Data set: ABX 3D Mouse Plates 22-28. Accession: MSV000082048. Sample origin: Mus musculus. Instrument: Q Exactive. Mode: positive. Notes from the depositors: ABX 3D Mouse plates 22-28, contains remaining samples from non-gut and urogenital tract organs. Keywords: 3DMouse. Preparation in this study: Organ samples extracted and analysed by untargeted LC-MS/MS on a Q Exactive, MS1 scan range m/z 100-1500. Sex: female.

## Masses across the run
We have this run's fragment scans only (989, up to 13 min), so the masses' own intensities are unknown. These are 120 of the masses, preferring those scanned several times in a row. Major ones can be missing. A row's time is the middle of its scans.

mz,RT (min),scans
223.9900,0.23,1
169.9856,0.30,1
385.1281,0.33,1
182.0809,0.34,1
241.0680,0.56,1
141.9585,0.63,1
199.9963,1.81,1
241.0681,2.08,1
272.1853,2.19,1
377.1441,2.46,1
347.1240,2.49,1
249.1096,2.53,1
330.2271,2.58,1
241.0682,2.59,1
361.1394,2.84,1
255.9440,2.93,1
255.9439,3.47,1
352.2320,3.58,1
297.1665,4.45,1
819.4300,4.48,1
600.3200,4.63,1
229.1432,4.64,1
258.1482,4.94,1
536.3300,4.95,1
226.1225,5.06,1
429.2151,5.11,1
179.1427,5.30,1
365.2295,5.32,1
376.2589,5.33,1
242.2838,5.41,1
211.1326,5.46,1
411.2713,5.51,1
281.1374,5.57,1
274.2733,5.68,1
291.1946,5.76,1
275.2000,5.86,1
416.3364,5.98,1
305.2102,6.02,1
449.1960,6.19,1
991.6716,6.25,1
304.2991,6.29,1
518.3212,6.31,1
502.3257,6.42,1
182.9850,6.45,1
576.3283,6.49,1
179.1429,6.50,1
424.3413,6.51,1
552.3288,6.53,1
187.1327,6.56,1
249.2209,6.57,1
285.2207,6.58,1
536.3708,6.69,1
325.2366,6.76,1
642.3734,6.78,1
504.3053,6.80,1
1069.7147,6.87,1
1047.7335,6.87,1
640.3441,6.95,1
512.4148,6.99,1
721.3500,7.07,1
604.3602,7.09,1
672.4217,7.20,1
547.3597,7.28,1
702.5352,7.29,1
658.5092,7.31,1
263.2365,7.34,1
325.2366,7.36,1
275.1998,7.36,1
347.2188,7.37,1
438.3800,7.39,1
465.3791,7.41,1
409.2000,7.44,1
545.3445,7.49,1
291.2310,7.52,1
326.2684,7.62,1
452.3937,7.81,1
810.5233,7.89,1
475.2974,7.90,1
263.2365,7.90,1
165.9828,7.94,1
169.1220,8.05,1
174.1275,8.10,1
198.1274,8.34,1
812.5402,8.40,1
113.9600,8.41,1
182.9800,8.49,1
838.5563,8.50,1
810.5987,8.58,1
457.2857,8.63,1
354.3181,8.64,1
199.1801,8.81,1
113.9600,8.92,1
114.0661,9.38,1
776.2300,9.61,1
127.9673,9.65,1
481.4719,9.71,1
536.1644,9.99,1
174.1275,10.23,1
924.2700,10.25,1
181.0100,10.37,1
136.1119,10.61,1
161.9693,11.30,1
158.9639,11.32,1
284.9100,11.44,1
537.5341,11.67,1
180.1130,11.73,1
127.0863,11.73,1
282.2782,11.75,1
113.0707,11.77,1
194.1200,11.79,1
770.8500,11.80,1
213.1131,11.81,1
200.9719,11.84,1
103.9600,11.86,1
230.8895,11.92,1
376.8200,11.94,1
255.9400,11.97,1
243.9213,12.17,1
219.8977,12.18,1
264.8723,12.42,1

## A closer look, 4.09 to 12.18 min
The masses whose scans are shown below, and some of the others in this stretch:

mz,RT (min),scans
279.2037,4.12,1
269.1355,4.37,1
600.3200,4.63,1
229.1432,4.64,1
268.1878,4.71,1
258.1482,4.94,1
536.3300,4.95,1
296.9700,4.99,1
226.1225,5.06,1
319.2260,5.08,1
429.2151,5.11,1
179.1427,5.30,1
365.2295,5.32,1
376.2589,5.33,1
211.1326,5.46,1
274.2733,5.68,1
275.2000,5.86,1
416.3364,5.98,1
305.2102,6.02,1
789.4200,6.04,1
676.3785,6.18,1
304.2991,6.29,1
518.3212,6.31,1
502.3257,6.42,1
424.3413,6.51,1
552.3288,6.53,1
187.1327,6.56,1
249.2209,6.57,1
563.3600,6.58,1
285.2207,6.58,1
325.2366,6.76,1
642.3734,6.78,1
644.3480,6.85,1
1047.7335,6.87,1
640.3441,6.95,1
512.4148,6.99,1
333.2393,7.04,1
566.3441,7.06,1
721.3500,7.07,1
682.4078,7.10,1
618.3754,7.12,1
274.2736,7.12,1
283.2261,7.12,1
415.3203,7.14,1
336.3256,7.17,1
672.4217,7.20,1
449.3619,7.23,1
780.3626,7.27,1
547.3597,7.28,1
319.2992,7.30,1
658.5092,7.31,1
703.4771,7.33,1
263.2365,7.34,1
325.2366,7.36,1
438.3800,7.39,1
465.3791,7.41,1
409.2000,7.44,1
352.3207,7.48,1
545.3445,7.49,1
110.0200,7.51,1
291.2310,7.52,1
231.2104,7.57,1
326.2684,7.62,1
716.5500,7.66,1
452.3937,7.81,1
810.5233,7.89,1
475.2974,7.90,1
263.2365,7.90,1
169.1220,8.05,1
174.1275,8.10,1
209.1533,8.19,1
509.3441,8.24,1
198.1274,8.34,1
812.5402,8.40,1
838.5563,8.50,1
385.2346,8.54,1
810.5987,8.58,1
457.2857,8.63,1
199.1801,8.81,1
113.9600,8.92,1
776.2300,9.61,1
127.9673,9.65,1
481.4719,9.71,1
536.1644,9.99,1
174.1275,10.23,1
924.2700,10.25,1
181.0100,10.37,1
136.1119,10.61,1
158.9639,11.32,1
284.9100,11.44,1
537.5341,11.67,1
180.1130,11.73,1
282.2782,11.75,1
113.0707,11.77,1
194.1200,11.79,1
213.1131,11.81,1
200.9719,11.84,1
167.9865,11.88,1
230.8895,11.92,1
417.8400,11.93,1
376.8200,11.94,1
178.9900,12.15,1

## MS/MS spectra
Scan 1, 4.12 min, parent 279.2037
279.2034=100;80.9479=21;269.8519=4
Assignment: Ion formula probably C14H28N2NaO2+. Another ion of the same compound would help confirm this.

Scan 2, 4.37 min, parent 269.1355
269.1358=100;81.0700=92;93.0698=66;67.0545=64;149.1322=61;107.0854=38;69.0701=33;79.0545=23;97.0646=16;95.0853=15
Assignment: Small ions: 107.0854 C8H11+, 97.0646 C6H9O+, 95.0853 C7H11+, 93.0698 C7H9+, 81.0700 C6H9+, 79.0545 C6H7+, 69.0701 C5H9+, 67.0545 C5H7+. Formula candidates: C18H21S+, score 0.40; C12H22NaO5+, score 0.12.

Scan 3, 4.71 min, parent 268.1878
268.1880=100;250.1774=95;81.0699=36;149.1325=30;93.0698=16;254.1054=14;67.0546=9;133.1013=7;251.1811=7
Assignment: Precursor loses H2O to 250.1774. Small ions: 67.0546 C5H7+. Formula candidates: C13H27NNaO3+, score 0.48.

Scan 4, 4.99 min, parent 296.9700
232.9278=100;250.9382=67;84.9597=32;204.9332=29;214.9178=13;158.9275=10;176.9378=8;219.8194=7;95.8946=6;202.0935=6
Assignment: Likely inorganic or metal-containing ion. (p = 0.80)

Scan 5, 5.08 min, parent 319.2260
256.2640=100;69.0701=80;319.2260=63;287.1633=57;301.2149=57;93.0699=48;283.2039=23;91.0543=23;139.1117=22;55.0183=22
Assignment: Composition C20H31O3+; not identified further. (p = 1.00).
Ranked candidates for C20H32O4 [M+H-H2O]+: Prostaglandin A1, CCCCCC(O)C=CC1C=CC(=O)C1CCCCCCC(=O)O: 0.20 | something else: 0.80
Peak assignments: 55.0183 C3H3O+ | 69.0701 C5H9+ | 91.0543 C7H7+ | 93.0699 C7H9+ | 139.1117 C9H15O+ | 301.2149 C20H29O2+ loss of H2O | 319.2260 C20H31O3+ (precursor)

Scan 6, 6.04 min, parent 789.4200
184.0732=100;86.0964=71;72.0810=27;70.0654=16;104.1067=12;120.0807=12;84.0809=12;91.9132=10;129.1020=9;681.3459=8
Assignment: Small ions: 129.1020 C6H13N2O+, 120.0807 C8H10N+, 104.1067 C5H14NO+, 86.0964 C5H12N+, 84.0809 C5H10N+, 72.0810 C4H10N+, 70.0654 C4H8N+. Possible markers: 70.0654 (proline immonium).

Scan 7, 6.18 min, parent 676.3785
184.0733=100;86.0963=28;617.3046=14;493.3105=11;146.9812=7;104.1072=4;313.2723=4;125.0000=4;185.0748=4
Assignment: Precursor loses C3H9N to 617.3046. Small ions: 86.0963 C5H12N+.

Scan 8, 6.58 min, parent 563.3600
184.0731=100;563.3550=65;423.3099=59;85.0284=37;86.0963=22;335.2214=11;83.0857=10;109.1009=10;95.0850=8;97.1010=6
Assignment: Small ions: 109.1009 C8H13+, 97.1010 C7H13+, 95.0850 C7H11+, 86.0963 C5H12N+, 85.0284 C4H5O2+, 83.0857 C6H11+.

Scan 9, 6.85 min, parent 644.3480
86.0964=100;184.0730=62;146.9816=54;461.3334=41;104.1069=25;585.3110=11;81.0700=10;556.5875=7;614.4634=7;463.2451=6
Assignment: Small ions: 104.1069 C5H14NO+, 86.0964 C5H12N+, 81.0700 C6H9+. Possible markers: 104.1069 (choline).

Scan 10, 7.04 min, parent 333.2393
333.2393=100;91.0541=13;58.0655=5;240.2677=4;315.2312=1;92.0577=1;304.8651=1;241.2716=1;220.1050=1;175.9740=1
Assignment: Composition C19H34NaO3+; not identified further. Another ion of the same compound would help confirm this. (p = 0.98).
Peak assignments: 91.0541 C7H7+ | 333.2393 C19H34NaO3+ (precursor)

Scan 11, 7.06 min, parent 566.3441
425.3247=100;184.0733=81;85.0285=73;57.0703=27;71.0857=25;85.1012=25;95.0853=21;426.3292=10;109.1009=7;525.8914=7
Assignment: Composition C27H53NO9P+; not identified further. (p = 0.96). Class: Glycerophospholipids.
Peak assignments: 57.0703 C4H9+ | 71.0857 C5H11+ | 85.0285 C4H5O2+ | 85.1012 C6H13+ | 95.0853 C7H11+ | 109.1009 C8H13+ | 184.0733 C5H15NO4P+ | 425.3247 C25H45O5+

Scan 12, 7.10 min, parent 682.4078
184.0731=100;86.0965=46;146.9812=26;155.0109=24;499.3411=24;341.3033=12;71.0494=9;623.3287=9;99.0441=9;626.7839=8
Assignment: Composition C34H62NNaO9P+; not identified further. (p = 0.91).
Peak assignments: 71.0494 C4H7O+ | 86.0965 C5H12N+ | 99.0441 C5H7O2+ | 146.9812 C2H5NaO4P+ | 499.3411 C31H47O5+

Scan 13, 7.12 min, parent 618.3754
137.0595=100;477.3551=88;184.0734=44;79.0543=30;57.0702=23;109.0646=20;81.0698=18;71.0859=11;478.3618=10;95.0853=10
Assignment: Composition C31H57NO9P+; not identified further. (p = 0.91). Class: Glycerophospholipids.
Peak assignments: 57.0702 C4H9+ | 71.0859 C5H11+ | 79.0543 C6H7+ | 81.0698 C6H9+ | 95.0853 C7H11+ | 109.0646 C7H9O+ | 137.0595 C8H9O2+ | 184.0734 C5H15NO4P+

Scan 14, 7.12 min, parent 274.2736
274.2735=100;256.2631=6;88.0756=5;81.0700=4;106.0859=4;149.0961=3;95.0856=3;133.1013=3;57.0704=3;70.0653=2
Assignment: Composition C16H36NO2+; not identified further. (p = 1.00). Class: Fatty Acyls.
Peak assignments: 57.0704 C4H9+ | 81.0700 C6H9+ | 95.0856 C7H11+ | 256.2631 C16H34NO+ loss of H2O | 274.2735 C16H36NO2+ (precursor)

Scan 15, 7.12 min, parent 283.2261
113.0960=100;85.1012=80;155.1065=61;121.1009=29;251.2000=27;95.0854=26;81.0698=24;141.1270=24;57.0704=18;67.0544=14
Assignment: Composition C17H31O3+; not identified further. (p = 1.00).
Peak assignments: 57.0704 C4H9+ | 67.0544 C5H7+ | 81.0698 C6H9+ | 85.1012 C6H13+ | 95.0854 C7H11+ | 113.0960 C7H13O+ | 121.1009 C9H13+ | 141.1270 C9H17O+ | 155.1065 C9H15O2+ | 251.2000 C16H27O2+ loss of CH4O

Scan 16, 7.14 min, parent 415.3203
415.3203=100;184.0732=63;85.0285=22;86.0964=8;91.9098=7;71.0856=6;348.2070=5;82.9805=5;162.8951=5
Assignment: Small ions: 86.0964 C5H12N+, 85.0285 C4H5O2+, 71.0856 C5H11+.

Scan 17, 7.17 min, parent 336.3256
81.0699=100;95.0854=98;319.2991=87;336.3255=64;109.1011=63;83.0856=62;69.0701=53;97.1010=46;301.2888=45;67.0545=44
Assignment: C22H42NO+; most likely C22H41NO as [M+H]+. No structure assigned. (p = 0.93).
Peak assignments: 67.0545 C5H7+ | 69.0701 C5H9+ | 81.0699 C6H9+ | 83.0856 C6H11+ | 95.0854 C7H11+ | 97.1010 C7H13+ | 109.1011 C8H13+ | 301.2888 C22H37+ loss of H2O + NH3 | 319.2991 C22H39O+ loss of NH3 | 336.3255 C22H42NO+ (precursor)

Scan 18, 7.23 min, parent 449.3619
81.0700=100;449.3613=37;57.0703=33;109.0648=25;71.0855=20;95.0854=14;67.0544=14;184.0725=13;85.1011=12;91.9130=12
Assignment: Best formula C28H48O4 as [M+H]+; not identified further.
Peak assignments: 57.0703 C4H9+ | 67.0544 C5H7+ | 71.0855 C5H11+ | 81.0700 C6H9+ | 85.1011 C6H13+ | 95.0854 C7H11+ | 109.0648 C7H9O+ | 449.3613 C28H49O4+ (precursor)

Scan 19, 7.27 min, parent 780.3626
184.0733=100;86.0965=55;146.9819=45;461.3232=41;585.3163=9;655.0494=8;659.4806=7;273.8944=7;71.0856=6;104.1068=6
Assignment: Small ions: 104.1068 C5H14NO+, 86.0965 C5H12N+, 71.0856 C5H11+.

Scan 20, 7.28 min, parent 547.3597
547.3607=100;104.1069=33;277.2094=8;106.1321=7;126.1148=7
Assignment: Ion formula probably C30H52NaO7+. A better scan would help confirm this.

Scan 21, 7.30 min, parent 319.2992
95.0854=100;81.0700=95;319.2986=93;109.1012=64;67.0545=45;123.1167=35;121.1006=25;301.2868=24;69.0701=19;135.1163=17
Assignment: C22H39O+; most likely C22H40O2 as [M+H-H2O]+. No structure assigned. (p = 0.84). Class: Fatty Acyls.
Peak assignments: 67.0545 C5H7+ | 69.0701 C5H9+ | 81.0700 C6H9+ | 95.0854 C7H11+ | 109.1012 C8H13+ | 121.1006 C9H13+ | 123.1167 C9H15+ | 135.1163 C10H15+ | 319.2986 C22H39O+ (precursor)

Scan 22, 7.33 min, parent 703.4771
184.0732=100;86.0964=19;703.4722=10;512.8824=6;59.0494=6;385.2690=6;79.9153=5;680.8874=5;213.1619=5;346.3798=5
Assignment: Small ions: 86.0964 C5H12N+, 59.0494 C3H7O+.

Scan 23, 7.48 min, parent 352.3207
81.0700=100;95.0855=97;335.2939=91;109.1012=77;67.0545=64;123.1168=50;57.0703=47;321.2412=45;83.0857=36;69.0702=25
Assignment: Tentatively the lipid FA 22:3 (C22H38O2, [M+NH4]+). (p = 0.50).
Peak assignments: 57.0703 C4H9+ | 67.0545 C5H7+ | 69.0702 C5H9+ | 81.0700 C6H9+ | 83.0857 C6H11+ | 95.0855 C7H11+ | 109.1012 C8H13+ | 123.1168 C9H15+ | 335.2939 C22H39O2+ loss of NH3

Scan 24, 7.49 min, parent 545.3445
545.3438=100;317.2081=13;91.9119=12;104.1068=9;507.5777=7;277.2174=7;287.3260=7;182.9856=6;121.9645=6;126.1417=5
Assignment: Ion formula probably C30H50NaO7+. A better scan would help confirm this.

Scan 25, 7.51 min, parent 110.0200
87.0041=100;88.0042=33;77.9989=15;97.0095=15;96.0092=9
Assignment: Likely inorganic or metal-containing ion. A better scan would help confirm this. (p = 0.89)

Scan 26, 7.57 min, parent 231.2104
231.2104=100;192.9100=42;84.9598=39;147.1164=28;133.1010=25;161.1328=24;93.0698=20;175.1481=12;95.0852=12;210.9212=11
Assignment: Composition C17H27+; not identified further. (p = 0.97).
Peak assignments: 93.0698 C7H9+ | 95.0852 C7H11+ | 133.1010 C10H13+ loss of C7H14 | 147.1164 C11H15+ loss of C6H12 | 161.1328 C12H17+ loss of C5H10 | 175.1481 C13H19+ loss of C4H8 | 231.2104 C17H27+ (precursor)

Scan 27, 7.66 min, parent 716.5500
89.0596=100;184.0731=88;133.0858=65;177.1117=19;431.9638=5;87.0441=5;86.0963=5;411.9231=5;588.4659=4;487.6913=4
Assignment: Small ions: 133.0858 C6H13O3+, 89.0596 C4H9O2+. Possible markers: 133.0858 (polyethylene glycol unit), 89.0596 (polyethylene glycol unit).

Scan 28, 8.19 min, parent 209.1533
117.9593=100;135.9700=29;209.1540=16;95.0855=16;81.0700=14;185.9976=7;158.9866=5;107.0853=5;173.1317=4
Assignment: Ion formula probably C13H21O2+. Some main peaks are unassigned, so the spectrum may be mixed.

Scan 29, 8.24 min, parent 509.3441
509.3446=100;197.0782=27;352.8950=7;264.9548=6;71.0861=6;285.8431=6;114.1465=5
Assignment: C27H50NaO7+; most likely C27H50O7 as [M+Na]+. No structure assigned. A better scan would help confirm this. (p = 0.77).
Peak assignments: 71.0861 C5H11+ | 197.0782 C8H14NaO4+ | 509.3446 C27H50NaO7+ (precursor)

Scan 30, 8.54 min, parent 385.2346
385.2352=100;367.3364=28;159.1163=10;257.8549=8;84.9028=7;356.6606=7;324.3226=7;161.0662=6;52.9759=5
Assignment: Ion formula probably C22H34NaO4+. A better scan would help confirm this.

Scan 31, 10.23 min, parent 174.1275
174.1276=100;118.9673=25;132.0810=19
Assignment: Composition C12H16N+; not identified further. A better scan would help confirm this.

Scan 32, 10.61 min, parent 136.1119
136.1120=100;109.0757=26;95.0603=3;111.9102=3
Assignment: Ion formula probably C9H14N+. A better scan would help confirm this.

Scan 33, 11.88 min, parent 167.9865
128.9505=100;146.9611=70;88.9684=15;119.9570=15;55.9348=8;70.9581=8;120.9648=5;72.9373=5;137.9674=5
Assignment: Likely inorganic or metal-containing ion. (p = 0.80)

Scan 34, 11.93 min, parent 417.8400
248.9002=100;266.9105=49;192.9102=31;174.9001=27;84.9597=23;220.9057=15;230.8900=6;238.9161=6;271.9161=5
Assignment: Likely inorganic or metal-containing ion. (p = 0.80)

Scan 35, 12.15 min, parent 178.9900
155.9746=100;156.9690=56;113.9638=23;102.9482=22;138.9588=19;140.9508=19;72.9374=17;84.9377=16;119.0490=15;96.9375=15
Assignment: Likely inorganic or metal-containing ion. (p = 0.80)

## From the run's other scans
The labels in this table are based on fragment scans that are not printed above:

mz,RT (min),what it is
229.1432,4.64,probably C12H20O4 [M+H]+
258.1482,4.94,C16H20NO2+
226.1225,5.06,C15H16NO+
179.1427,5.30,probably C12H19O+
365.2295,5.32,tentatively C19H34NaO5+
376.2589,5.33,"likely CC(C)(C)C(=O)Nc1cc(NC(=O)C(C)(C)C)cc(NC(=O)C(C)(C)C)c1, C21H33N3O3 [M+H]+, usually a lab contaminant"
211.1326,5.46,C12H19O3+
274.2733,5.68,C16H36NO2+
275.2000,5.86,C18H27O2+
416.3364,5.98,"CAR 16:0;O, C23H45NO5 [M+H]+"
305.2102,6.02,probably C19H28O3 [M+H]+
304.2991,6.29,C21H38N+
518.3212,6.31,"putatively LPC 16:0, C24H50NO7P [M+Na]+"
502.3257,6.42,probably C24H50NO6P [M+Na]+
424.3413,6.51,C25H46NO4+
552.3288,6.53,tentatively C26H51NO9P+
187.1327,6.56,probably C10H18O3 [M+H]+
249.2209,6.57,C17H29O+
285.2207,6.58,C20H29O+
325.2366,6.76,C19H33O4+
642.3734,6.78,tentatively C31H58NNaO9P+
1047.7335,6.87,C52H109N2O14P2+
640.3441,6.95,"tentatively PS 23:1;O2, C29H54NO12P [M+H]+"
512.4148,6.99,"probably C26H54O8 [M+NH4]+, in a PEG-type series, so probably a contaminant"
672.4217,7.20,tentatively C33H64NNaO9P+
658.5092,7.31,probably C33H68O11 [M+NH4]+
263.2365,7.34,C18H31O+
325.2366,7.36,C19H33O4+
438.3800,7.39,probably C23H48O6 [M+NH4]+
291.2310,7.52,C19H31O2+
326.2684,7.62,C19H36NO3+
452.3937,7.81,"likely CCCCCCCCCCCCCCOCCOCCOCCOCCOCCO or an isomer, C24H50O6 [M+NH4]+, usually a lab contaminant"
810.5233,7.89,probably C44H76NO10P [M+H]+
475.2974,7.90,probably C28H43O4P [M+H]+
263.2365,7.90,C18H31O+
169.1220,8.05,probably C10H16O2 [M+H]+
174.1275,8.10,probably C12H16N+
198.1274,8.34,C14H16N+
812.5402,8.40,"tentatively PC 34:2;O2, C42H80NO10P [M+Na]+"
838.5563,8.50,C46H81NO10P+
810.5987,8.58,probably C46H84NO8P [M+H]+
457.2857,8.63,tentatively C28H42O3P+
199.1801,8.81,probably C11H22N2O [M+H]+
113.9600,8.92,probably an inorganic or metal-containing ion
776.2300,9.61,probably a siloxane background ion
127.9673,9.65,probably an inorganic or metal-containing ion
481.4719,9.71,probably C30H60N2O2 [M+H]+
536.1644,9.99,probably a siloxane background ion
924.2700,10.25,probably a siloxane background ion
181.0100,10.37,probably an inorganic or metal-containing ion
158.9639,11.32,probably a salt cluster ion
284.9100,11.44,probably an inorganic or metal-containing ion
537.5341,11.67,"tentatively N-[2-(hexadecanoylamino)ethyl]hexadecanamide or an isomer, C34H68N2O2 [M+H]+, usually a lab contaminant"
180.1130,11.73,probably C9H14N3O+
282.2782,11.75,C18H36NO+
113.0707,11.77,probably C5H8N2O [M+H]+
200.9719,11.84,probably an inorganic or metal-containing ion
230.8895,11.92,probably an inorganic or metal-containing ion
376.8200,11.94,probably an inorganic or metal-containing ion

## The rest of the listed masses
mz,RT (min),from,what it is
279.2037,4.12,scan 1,tentatively C14H28N2NaO2+
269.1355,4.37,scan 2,no label
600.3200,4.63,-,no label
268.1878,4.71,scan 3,no label
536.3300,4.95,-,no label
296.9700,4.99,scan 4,probably an inorganic or metal-containing ion
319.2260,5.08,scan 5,C20H31O3+
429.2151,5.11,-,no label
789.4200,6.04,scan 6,no label
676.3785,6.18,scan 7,no label
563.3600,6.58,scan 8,no label
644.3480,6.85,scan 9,no label
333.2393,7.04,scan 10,probably C19H34NaO3+
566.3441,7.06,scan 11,C27H53NO9P+
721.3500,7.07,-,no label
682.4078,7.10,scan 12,C34H62NNaO9P+
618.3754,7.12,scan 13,C31H57NO9P+
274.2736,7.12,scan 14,C16H36NO2+
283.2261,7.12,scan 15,C17H31O3+
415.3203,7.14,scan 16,no label
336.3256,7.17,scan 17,probably C22H41NO [M+H]+
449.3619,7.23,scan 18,probably C28H48O4 [M+H]+
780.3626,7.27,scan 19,no label
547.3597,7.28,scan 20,tentatively C30H52NaO7+
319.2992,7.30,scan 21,probably C22H40O2 [M+H-H2O]+
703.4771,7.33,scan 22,no label
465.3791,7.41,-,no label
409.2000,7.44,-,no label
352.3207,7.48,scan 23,"tentatively FA 22:3, C22H38O2 [M+NH4]+"
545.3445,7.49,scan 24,tentatively C30H50NaO7+
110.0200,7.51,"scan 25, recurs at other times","probably an inorganic or metal-containing ion (perhaps background, or a peak's tail)"
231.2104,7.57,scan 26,C17H27+
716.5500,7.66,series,"probably an ethoxylated polymer, one of a series with steps of C2H4O"
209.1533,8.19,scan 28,tentatively C13H21O2+ (the spectrum may be mixed)
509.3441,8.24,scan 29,probably C27H50O7 [M+Na]+
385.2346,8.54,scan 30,tentatively C22H34NaO4+
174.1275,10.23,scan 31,probably C12H16N+
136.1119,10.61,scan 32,tentatively C9H14N+
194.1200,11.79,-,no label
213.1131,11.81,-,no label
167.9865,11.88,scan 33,probably an inorganic or metal-containing ion
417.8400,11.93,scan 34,probably an inorganic or metal-containing ion
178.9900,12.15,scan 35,probably an inorganic or metal-containing ion